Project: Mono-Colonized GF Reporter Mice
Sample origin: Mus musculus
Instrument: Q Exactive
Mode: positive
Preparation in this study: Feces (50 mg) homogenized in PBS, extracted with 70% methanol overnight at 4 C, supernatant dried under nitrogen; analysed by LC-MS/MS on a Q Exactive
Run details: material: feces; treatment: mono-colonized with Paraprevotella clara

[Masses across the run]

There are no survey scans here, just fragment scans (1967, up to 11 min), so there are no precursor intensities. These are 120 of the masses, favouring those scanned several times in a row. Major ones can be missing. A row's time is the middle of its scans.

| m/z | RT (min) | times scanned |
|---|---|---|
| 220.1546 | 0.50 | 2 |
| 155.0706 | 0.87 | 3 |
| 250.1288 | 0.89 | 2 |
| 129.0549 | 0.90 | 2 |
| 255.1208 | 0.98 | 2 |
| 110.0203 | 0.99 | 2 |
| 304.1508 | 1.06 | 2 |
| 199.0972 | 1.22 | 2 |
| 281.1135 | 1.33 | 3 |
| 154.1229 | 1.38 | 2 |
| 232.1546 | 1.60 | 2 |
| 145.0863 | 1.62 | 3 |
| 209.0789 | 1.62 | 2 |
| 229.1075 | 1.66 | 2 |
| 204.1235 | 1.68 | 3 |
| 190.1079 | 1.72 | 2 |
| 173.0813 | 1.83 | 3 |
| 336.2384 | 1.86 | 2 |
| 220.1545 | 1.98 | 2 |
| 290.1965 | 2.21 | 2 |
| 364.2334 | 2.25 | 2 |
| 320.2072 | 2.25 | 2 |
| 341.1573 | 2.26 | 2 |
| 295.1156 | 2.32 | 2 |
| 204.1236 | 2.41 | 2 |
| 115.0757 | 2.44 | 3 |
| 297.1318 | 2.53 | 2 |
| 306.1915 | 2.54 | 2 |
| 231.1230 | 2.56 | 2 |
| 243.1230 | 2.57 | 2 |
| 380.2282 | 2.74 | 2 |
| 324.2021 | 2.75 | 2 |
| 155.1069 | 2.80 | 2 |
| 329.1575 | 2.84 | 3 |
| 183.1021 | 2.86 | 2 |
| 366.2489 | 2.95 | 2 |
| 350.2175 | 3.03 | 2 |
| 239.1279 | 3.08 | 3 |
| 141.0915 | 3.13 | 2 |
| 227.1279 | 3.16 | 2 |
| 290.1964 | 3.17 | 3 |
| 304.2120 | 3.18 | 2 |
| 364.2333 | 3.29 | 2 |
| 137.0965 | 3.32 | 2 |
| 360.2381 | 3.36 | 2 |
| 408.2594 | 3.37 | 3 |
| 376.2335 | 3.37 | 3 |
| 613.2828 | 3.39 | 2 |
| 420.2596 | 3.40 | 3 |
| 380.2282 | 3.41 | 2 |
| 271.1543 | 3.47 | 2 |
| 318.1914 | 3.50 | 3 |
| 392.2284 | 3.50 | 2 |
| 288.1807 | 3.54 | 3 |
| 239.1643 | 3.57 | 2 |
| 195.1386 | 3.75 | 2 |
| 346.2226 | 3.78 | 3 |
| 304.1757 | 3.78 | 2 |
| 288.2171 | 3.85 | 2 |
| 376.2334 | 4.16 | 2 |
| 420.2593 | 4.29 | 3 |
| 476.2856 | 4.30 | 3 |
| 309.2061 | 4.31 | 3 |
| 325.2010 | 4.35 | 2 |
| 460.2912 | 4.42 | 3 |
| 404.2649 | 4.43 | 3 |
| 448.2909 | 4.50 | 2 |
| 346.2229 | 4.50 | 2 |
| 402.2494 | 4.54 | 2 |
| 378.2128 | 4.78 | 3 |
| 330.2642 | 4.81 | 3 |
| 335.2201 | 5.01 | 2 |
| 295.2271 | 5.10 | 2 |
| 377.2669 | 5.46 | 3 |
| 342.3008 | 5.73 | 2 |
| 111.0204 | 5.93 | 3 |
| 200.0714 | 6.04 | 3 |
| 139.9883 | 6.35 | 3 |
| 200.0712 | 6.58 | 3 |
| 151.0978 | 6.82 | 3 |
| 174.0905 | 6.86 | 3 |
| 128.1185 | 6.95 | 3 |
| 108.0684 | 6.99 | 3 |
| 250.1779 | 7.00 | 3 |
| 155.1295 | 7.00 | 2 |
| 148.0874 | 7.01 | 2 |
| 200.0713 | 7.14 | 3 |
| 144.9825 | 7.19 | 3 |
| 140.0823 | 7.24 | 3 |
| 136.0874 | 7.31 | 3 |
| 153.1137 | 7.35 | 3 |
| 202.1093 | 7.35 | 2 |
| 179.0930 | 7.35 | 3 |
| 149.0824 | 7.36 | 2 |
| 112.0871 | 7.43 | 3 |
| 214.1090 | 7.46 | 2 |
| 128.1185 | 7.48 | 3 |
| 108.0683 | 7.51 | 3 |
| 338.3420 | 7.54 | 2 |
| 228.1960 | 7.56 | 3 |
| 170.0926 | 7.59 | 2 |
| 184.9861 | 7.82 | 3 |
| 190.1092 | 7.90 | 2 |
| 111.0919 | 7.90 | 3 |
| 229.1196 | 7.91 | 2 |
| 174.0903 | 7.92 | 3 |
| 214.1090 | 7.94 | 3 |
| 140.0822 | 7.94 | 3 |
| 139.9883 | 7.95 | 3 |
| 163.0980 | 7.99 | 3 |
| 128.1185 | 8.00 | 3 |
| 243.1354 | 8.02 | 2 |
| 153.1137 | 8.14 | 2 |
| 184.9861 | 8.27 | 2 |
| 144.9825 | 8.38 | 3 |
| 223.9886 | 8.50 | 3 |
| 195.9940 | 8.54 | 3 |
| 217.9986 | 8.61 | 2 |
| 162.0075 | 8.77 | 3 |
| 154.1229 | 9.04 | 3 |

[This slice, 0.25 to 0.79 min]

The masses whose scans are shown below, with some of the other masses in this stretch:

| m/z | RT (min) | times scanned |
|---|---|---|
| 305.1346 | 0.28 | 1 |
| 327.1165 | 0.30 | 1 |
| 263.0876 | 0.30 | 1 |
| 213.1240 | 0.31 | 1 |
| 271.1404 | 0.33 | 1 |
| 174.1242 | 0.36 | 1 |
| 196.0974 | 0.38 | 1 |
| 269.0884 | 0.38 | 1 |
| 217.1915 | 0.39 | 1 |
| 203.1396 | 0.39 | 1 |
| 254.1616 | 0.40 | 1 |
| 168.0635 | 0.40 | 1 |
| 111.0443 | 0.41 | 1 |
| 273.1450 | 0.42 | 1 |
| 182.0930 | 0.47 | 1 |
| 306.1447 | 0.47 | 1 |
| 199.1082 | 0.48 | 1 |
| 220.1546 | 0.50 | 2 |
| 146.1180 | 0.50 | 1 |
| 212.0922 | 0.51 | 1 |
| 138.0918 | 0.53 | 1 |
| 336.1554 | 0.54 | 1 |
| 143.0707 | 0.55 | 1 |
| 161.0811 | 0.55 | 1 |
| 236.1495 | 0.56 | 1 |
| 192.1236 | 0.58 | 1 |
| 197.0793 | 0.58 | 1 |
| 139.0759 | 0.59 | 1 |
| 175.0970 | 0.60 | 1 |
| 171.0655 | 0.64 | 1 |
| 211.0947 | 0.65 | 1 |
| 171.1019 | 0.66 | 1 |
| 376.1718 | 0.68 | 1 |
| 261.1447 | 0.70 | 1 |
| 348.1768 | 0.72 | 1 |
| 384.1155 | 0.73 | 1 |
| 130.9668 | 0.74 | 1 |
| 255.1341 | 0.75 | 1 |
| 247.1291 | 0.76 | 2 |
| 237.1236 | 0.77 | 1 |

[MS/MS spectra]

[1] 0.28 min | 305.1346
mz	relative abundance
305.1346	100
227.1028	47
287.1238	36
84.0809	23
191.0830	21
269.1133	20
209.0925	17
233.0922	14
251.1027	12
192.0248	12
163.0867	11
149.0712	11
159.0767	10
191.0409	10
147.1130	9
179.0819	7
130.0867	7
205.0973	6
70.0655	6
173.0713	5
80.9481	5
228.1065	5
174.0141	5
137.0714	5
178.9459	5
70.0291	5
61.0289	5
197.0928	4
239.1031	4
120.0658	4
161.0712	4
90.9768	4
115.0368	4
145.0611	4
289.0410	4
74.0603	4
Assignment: Tentatively OCC(O)C(O)Cc1cncc(C(O)C(O)C(O)CO)n1 or a related isomer (C12H20N2O7, [M+H]+). Class: Diazines.
Peak formulas, by exact mass:
305.1346 precursor
287.1238 C12H19N2O6+ (H2O lost)
269.1133 C12H17N2O5+ (2 H2O lost)
251.1027 C12H15N2O4+ (3 H2O lost)
239.1031 C11H15N2O4+
233.0922 C12H13N2O3+
227.1028 C10H15N2O4+ (C2H6O3 lost)
209.0925 C10H13N2O3+
205.0973 C11H13N2O2+
197.0928 C9H13N2O3+
179.0819 C9H11N2O2+
173.0713 C10H9N2O+
163.0867 C9H11N2O+
161.0712 C9H9N2O+
159.0767 C6H11N2O3+
149.0712 C8H9N2O+
147.1130 C6H15N2O2+
145.0611 C5H9N2O3+
137.0714 C7H9N2O+
130.0867 C6H12NO2+
120.0658 C4H10NO3+
84.0809 C5H10N+
74.0603 C3H8NO+
70.0655 C4H8N+
70.0291 C3H4NO+
61.0289 C2H5O2+
Chance of each structure for C12H20N2O7 [M+H]+:
OCC(O)C(O)Cc1cncc(C(O)C(O)C(O)CO)n1 9%
Deoxyfructosazine, OCC(O)C(O)Cc1cnc(C(O)C(O)C(O)CO)cn1 5%
none of these 86%

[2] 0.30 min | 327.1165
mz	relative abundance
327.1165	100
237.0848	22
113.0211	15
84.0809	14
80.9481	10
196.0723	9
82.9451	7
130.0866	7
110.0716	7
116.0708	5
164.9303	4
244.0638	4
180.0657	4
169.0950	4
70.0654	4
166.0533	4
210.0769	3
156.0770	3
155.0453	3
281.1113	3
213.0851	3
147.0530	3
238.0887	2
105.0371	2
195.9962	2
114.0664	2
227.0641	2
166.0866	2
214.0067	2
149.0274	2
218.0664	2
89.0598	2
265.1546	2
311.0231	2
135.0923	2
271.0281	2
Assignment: Elutes with scan 1, and the two masses fit one molecule, C12H20N2O7, as [M+H]+ there and [M+Na]+ here. So this ion is probably C12H20N2NaO7+.
Peak formulas, by exact mass:
327.1165 precursor
281.1113 C11H18N2NaO5+ (CH2O2 lost)
237.0848 C9H14N2NaO4+ (C3H6O3 lost)
227.0641 C7H12N2NaO5+
218.0664 C8H12NO6+
213.0851 C7H14N2NaO4+
210.0769 C10H12NO4+
180.0657 C9H10NO3+
169.0950 C6H14N2NaO2+
166.0866 C9H12NO2+
166.0533 C11H6N2+•
155.0453 C6H7N2O3+
147.0530 C6H8N2NaO+
135.0923 C8H11N2+
130.0866 C6H12NO2+
116.0708 C5H10NO2+
113.0211 C3H6NaO3+
89.0598 C4H9O2+
84.0809 C5H10N+
70.0654 C4H8N+

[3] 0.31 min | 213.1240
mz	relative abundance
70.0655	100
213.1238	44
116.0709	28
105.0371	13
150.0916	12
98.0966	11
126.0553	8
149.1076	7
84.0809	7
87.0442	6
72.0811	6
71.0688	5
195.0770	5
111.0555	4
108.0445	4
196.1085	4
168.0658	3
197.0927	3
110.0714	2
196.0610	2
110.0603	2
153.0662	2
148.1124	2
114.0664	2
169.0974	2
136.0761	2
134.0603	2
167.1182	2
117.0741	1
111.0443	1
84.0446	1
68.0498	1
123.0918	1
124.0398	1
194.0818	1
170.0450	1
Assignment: Ion C10H17N2O3+, likely [M+H]+ of C10H16N2O3; structure open.
Peak formulas, by exact mass:
213.1238 precursor
150.0916 C9H12NO+ (CH5NO2 lost)
149.1076 C9H13N2+ (CH2O2 + H2O lost)
126.0553 C6H8NO2+ (C4H9NO lost)
116.0709 C5H10NO2+ (C5H7NO lost)
111.0555 C5H7N2O+
108.0445 C6H6NO+
98.0966 C6H12N+
87.0442 C4H7O2+
84.0809 C5H10N+
72.0811 C4H10N+
70.0655 C4H8N+
Chance of each structure for C10H16N2O3 [M+H]+:
Pro-Pro, O=C(O)C1CCCN1C(=O)C1CCCN1 25%
none of these 75%

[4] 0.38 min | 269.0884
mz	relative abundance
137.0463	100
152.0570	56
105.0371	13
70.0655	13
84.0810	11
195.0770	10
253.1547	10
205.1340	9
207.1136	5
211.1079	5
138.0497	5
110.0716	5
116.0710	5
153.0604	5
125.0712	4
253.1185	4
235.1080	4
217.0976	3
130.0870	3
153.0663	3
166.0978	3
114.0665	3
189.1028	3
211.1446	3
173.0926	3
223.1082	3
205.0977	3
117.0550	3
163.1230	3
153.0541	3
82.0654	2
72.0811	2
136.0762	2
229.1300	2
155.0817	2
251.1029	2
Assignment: Ion C10H13N4O5+, likely [M+H]+ of C10H12N4O5; structure open.
Peak formulas, by exact mass:
195.0770 C9H11N2O3+ (CH2N2O2 lost)
137.0463 C5H5N4O+
125.0712 C6H9N2O+
116.0710 C5H10NO2+
110.0716 C5H8N3+
84.0810 C5H10N+
70.0655 C4H8N+
Chance of each structure for C10H12N4O5 [M+H]+:
Inosine, O=c1nc[nH]c2c1ncn2C1OC(CO)C(O)C1O 10%
Allopurinol riboside, OCC1OC(n2ncc3c(O)ncnc32)C(O)C1O 3%
none of these 87%

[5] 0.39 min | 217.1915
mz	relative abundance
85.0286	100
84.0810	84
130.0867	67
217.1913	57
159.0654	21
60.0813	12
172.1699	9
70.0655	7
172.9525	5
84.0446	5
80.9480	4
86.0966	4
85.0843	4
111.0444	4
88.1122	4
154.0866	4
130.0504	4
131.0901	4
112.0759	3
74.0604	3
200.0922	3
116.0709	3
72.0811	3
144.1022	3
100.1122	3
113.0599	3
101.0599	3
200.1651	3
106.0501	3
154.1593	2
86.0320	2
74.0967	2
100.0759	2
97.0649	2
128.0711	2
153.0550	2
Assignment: Ion C11H25N2O2+, likely [M+H]+ of C11H24N2O2; structure open. Class: Carboxylic acids and derivatives.
Peak formulas, by exact mass:
217.1913 precursor
172.1699 C10H22NO+ (CH3NO lost)
130.0867 C6H12NO2+ (C5H13N lost)
111.0444 C6H7O2+
88.1122 C5H14N+
86.0966 C5H12N+
85.0286 C4H5O2+
84.0810 C5H10N+
84.0446 C4H6NO+
70.0655 C4H8N+
60.0813 C3H10N+
Chance of each structure for C11H24N2O2 [M+H]+:
CCCC(C)NC(CCCCN)C(=O)O 19%
2-amino-6-(3-methylbutylamino)hexanoic acid, CC(C)CCNCCCCC(N)C(=O)O 13%
2-amino-6-(pentylamino)hexanoic acid, CCCCCNCCCCC(N)C(=O)O 9%
6-amino-2-(pentylamino)hexanoic acid, CCCCCNC(CCCCN)C(=O)O 4%
2-amino-6-[butyl(methyl)amino]hexanoic acid, CCCCN(C)CCCCC(N)C(=O)O 3%
none of these 52%

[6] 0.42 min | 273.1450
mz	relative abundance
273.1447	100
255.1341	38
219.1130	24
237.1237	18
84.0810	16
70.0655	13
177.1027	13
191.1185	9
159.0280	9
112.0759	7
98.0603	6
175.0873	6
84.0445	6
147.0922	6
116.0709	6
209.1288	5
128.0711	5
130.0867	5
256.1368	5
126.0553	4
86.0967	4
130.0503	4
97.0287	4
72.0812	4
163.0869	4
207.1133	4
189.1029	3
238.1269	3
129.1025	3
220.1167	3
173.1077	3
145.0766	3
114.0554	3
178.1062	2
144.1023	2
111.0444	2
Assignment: Ion formula C12H21N2O5+; adduct and structure open.
Peak formulas, by exact mass:
273.1447 precursor
255.1341 C12H19N2O4+ (H2O lost)
237.1237 C12H17N2O3+ (2 H2O lost)
219.1130 C12H15N2O2+ (3 H2O lost)
209.1288 C11H17N2O2+ (CH2O2 + H2O lost)
207.1133 C11H15N2O2+
191.1185 C11H15N2O+
189.1029 C11H13N2O+
177.1027 C10H13N2O+
175.0873 C10H11N2O+
173.1077 C11H13N2+
163.0869 C9H11N2O+
147.0922 C9H11N2+
145.0766 C9H9N2+
144.1023 C7H14NO2+
130.0867 C6H12NO2+
130.0503 C5H8NO3+
129.1025 C6H13N2O+
128.0711 C6H10NO2+
126.0553 C6H8NO2+
116.0709 C5H10NO2+
114.0554 C5H8NO2+
112.0759 C6H10NO+
111.0444 C6H7O2+
98.0603 C5H8NO+
97.0287 C5H5O2+
86.0967 C5H12N+
84.0810 C5H10N+
84.0445 C4H6NO+
72.0812 C4H10N+
70.0655 C4H8N+

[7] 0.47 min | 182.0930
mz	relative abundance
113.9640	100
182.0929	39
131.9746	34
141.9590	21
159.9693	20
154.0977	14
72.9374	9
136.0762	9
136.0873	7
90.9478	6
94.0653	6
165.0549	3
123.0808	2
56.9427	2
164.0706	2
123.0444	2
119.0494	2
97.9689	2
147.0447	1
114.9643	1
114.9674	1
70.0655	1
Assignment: Ion formula probably C8H12N3O2+. The call may need more than this one scan. Some main peaks are unassigned, so the spectrum may be mixed.

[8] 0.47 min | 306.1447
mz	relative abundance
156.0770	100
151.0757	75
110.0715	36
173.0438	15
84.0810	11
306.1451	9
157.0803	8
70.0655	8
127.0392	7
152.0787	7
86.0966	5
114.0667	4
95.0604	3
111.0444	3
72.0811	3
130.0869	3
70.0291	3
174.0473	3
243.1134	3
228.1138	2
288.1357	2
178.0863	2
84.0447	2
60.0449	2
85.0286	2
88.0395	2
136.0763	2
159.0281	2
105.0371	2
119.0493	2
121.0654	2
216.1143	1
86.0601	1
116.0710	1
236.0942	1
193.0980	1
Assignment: Ion C15H20N3O4+, likely [M+H]+ of C15H19N3O4; structure open. Class: Carboxylic acids and derivatives.
Peak formulas, by exact mass:
306.1451 precursor
173.0438 C5H7N3O4+•
156.0770 C6H10N3O2+
151.0757 C9H11O2+
127.0392 C6H7O3+
110.0715 C5H8N3+
86.0966 C5H12N+
84.0810 C5H10N+
70.0655 C4H8N+
Chance of each structure for C15H19N3O4 [M+H]+:
COc1cc(C(C)NC(Cc2cnc[nH]2)C(=O)O)ccc1O (in silico) 16%
none of these 84%

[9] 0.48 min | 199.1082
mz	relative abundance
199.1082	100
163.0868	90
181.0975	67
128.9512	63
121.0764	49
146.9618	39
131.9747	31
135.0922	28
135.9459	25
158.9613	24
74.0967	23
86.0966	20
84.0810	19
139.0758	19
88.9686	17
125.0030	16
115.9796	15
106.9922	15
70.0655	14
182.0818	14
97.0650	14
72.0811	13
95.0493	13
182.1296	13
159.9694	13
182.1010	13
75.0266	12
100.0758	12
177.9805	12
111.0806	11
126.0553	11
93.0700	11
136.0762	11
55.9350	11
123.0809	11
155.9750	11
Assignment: Ion formula C9H15N2O3+; adduct and structure open.
Peak formulas, by exact mass:
199.1082 precursor
182.0818 C9H12NO3+ (NH3 lost)
181.0975 C9H13N2O2+ (H2O lost)
163.0868 C9H11N2O+ (2 H2O lost)
139.0758 C8H11O2+ (CH4N2O lost)
136.0762 C8H10NO+ (CH5NO2 lost)
135.0922 C8H11N2+ (CH2O2 + H2O lost)
126.0553 C6H8NO2+ (C3H7NO lost)
121.0764 C7H9N2+ (C2H6O3 lost)
111.0806 C7H11O+ (C2H4N2O2 lost)
100.0758 C5H10NO+ (C4H5NO2 lost)
97.0650 C6H9O+
95.0493 C6H7O+
93.0700 C7H9+
86.0966 C5H12N+
84.0810 C5H10N+
74.0967 C4H12N+
72.0811 C4H10N+
70.0655 C4H8N+

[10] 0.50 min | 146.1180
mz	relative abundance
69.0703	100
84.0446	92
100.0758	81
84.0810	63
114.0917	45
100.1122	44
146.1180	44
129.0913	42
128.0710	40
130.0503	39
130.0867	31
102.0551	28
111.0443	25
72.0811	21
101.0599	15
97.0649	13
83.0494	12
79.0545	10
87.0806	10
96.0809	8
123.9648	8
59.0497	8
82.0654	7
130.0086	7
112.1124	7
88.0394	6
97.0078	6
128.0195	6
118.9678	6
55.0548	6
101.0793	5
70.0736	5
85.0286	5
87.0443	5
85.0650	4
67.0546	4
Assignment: Ion formula C7H16NO2+; adduct and structure open.
Peak formulas, by exact mass:
146.1180 precursor
130.0867 C6H12NO2+ (CH4 lost)
129.0913 C7H13O2+ (NH3 lost)
114.0917 C6H12NO+ (CH4O lost)
102.0551 C4H8NO2+ (C3H8 lost)
101.0599 C5H9O2+ (C2H7N lost)
100.1122 C6H14N+ (CH2O2 lost)
100.0758 C5H10NO+ (C2H6O lost)
97.0649 C6H9O+
96.0809 C6H10N+
88.0394 C3H6NO2+ (C4H10 lost)
87.0806 C5H11O+ (C2H5NO lost)
87.0443 C4H7O2+ (C3H9N lost)
85.0650 C5H9O+ (C2H7NO lost)
84.0810 C5H10N+ (C2H6O2 lost)
84.0446 C4H6NO+
83.0494 C5H7O+
82.0654 C5H8N+
79.0545 C6H7+
72.0811 C4H10N+ (C3H6O2 lost)
69.0703 C5H9+ (C2H7NO2 lost)
67.0546 C5H7+
59.0497 C3H7O+ (C4H9NO lost)
55.0548 C4H7+ (C3H9NO2 lost)

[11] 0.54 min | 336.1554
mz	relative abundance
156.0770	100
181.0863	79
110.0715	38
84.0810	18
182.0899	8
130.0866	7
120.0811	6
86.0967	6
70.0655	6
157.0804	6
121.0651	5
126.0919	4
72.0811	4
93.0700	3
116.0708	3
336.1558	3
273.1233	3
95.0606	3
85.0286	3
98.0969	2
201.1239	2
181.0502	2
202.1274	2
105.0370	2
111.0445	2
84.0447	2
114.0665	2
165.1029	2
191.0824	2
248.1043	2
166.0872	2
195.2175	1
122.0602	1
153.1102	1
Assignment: Ion C16H22N3O5+, likely [M+H]+ of C16H21N3O5; structure open. Class: Carboxylic acids and derivatives.
Peak formulas, by exact mass:
336.1558 precursor
181.0863 C10H13O3+
156.0770 C6H10N3O2+
130.0866 C6H12NO2+
126.0919 C7H12NO+
121.0651 C8H9O+
120.0811 C8H10N+
110.0715 C5H8N3+
86.0967 C5H12N+
84.0810 C5H10N+
70.0655 C4H8N+
Chance of each structure for C16H21N3O5 [M+H]+:
COc1cc(C(C)NC(Cc2cnc[nH]2)C(=O)O)cc(OC)c1O (in silico) 15%
none of these 85%

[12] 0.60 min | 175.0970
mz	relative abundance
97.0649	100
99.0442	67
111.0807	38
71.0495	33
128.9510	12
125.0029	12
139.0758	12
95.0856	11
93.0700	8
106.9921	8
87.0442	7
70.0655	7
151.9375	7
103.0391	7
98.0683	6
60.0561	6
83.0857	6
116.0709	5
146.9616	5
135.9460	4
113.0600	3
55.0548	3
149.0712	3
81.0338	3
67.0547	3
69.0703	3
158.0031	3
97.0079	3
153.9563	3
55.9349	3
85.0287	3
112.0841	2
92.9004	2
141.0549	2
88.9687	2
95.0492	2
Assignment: Ion formula C8H15O4+; adduct and structure open.
Peak formulas, by exact mass:
139.0758 C8H11O2+ (2 H2O lost)
111.0807 C7H11O+ (CH2O2 + H2O lost)
103.0391 C4H7O3+ (C4H8O lost)
99.0442 C5H7O2+ (C3H8O2 lost)
97.0649 C6H9O+ (C2H6O3 lost)
95.0856 C7H11+ (CH4O4 lost)
93.0700 C7H9+
87.0442 C4H7O2+ (C4H8O2 lost)
83.0857 C6H11+ (C2H4O4 lost)
71.0495 C4H7O+

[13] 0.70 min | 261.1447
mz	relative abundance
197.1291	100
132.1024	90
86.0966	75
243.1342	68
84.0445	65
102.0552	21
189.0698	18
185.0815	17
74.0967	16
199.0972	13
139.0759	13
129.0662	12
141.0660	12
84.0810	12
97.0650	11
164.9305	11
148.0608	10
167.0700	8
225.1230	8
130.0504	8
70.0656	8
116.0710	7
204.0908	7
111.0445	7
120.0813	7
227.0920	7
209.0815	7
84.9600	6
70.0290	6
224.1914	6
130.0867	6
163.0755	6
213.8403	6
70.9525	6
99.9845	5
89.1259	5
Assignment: Tentatively Glu-Leu, CC(C)CC(NC(=O)C(N)CCC(=O)O)C(=O)O or a related isomer (C11H20N2O5, [M+H]+). Class: Carboxylic acids and derivatives.
Peak formulas, by exact mass:
243.1342 C11H19N2O4+ (H2O lost)
225.1230 C11H17N2O3+ (2 H2O lost)
199.0972 C10H15O4+ (CH6N2O lost)
197.1291 C10H17N2O2+ (CH2O2 + H2O lost)
185.0815 C9H13O4+ (C2H8N2O lost)
167.0700 C9H11O3+
163.0755 C10H11O2+
148.0608 C5H10NO4+
141.0660 C6H9N2O2+
139.0759 C8H11O2+
132.1024 C6H14NO2+
130.0867 C6H12NO2+
130.0504 C5H8NO3+
129.0662 C5H9N2O2+
120.0813 C8H10N+
116.0710 C5H10NO2+
111.0445 C6H7O2+
102.0552 C4H8NO2+
97.0650 C6H9O+
86.0966 C5H12N+
84.0810 C5H10N+
84.0445 C4H6NO+
74.0967 C4H12N+
70.0656 C4H8N+
70.0290 C3H4NO+

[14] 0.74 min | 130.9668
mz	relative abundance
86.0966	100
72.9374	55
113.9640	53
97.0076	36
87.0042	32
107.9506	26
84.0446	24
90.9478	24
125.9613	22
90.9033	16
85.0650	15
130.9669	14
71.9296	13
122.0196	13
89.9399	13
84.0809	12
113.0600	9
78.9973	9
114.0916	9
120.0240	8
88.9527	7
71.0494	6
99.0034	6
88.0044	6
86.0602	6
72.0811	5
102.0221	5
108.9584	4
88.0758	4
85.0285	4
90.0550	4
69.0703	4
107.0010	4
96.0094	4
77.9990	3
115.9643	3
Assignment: Reads as iron adduct ion (FeC2H5NO2+).

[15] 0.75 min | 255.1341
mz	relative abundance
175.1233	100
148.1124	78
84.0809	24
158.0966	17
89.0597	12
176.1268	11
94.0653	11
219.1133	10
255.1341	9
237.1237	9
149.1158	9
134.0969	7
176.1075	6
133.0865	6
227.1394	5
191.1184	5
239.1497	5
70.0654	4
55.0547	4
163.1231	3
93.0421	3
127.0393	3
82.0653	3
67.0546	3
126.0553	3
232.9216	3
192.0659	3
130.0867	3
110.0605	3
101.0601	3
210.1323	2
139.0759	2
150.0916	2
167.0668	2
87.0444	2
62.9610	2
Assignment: [M+H]+ of C12H18N2O4; best candidate, uncertain: pyrraline, NC(CCCCn1c(C=O)ccc1CO)C(=O)O. Class: Carboxylic acids and derivatives.
Peak formulas, by exact mass:
255.1341 precursor
237.1237 C12H17N2O3+ (H2O lost)
227.1394 C11H19N2O3+ (CO lost)
219.1133 C12H15N2O2+ (2 H2O lost)
191.1184 C11H15N2O+ (CH2O2 + H2O lost)
176.1075 C11H14NO+ (CH5NO3 lost)
175.1233 C11H15N2+ (CH4O4 lost)
158.0966 C11H12N+
148.1124 C10H14N+
134.0969 C9H12N+
133.0865 C6H13O3+
94.0653 C6H8N+
89.0597 C4H9O2+
84.0809 C5H10N+
70.0654 C4H8N+
Chance of each structure for C12H18N2O4 [M+H]+:
pyrraline, NC(CCCCn1c(C=O)ccc1CO)C(=O)O 68%
NC(CCCCc1cc(CO)[nH]c1C=O)C(=O)O 4%
none of these 28%

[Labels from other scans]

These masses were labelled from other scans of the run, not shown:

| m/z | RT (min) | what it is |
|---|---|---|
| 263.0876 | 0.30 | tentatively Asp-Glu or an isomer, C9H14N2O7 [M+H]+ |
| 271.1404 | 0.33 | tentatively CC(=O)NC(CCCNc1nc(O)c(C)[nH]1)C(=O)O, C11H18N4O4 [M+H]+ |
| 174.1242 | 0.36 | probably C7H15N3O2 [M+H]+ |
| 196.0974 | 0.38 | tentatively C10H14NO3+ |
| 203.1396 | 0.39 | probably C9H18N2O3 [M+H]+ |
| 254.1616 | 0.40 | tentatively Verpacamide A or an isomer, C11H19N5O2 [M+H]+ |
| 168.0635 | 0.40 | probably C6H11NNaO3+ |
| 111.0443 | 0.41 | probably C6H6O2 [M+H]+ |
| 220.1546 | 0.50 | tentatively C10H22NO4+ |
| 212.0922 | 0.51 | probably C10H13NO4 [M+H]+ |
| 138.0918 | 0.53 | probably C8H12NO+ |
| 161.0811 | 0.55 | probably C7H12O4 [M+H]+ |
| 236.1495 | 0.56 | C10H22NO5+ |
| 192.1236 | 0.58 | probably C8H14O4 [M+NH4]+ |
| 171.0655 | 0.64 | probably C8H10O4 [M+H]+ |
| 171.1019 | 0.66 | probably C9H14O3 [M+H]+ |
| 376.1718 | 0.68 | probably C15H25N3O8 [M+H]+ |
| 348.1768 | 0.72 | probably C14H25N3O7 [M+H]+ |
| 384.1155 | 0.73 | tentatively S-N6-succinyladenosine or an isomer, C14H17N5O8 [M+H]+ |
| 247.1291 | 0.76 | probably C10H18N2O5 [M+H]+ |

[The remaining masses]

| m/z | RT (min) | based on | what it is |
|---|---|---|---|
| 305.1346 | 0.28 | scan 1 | tentatively OCC(O)C(O)Cc1cncc(C(O)C(O)C(O)CO)n1 or an isomer, C12H20N2O7 [M+H]+ |
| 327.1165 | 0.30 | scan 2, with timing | probably [M+Na]+ of the molecule that gives 305.1346 (tentatively OCC(O)C(O)Cc1cncc(C(O)C(O)C(O)CO)n1 or an isomer) |
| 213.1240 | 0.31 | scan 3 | probably C10H16N2O3 [M+H]+ |
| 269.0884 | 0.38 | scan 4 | probably C10H12N4O5 [M+H]+ |
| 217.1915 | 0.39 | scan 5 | probably C11H24N2O2 [M+H]+ |
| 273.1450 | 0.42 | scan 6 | C12H21N2O5+ |
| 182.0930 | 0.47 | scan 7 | tentatively C8H12N3O2+ (the spectrum may be mixed) |
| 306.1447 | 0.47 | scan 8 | probably C15H19N3O4 [M+H]+ |
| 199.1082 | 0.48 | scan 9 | C9H15N2O3+ |
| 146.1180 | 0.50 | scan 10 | C7H16NO2+ |
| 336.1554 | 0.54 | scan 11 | probably C16H21N3O5 [M+H]+ |
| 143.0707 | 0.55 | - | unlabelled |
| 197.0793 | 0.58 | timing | probably [M+Na]+ of the molecule that gives 192.1236 (C8H14O4) |
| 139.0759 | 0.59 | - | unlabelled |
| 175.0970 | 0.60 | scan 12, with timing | probably [M+H]+ of the molecule that gives 192.1236 (C8H14O4) |
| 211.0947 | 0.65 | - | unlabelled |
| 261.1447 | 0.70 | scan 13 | tentatively Glu-Leu or an isomer, C11H20N2O5 [M+H]+ |
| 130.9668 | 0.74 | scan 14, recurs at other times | probably an iron adduct ion (perhaps background, or a peak's tail) |
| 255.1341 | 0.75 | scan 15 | tentatively pyrraline, C12H18N2O4 [M+H]+ |
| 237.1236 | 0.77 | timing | probably [M+H-H2O]+ of the molecule that gives 255.1341 (tentatively pyrraline) |

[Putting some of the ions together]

- At 0.28 min, 2 masses probably come from one molecule, tentatively OCC(O)C(O)Cc1cncc(C(O)C(O)C(O)CO)n1 or an isomer (C12H20N2O7): 305.1346 [M+H]+ and 327.1165 [M+Na]+.
- At 0.58 min, 3 masses probably come from one molecule, C8H14O4: 192.1236 [M+NH4]+, 175.0970 [M+H]+ and 197.0793 [M+Na]+.
- At 0.75 min, 2 masses probably come from one molecule, tentatively pyrraline (C12H18N2O4): 255.1341 [M+H]+ and 237.1236 [M+H-H2O]+.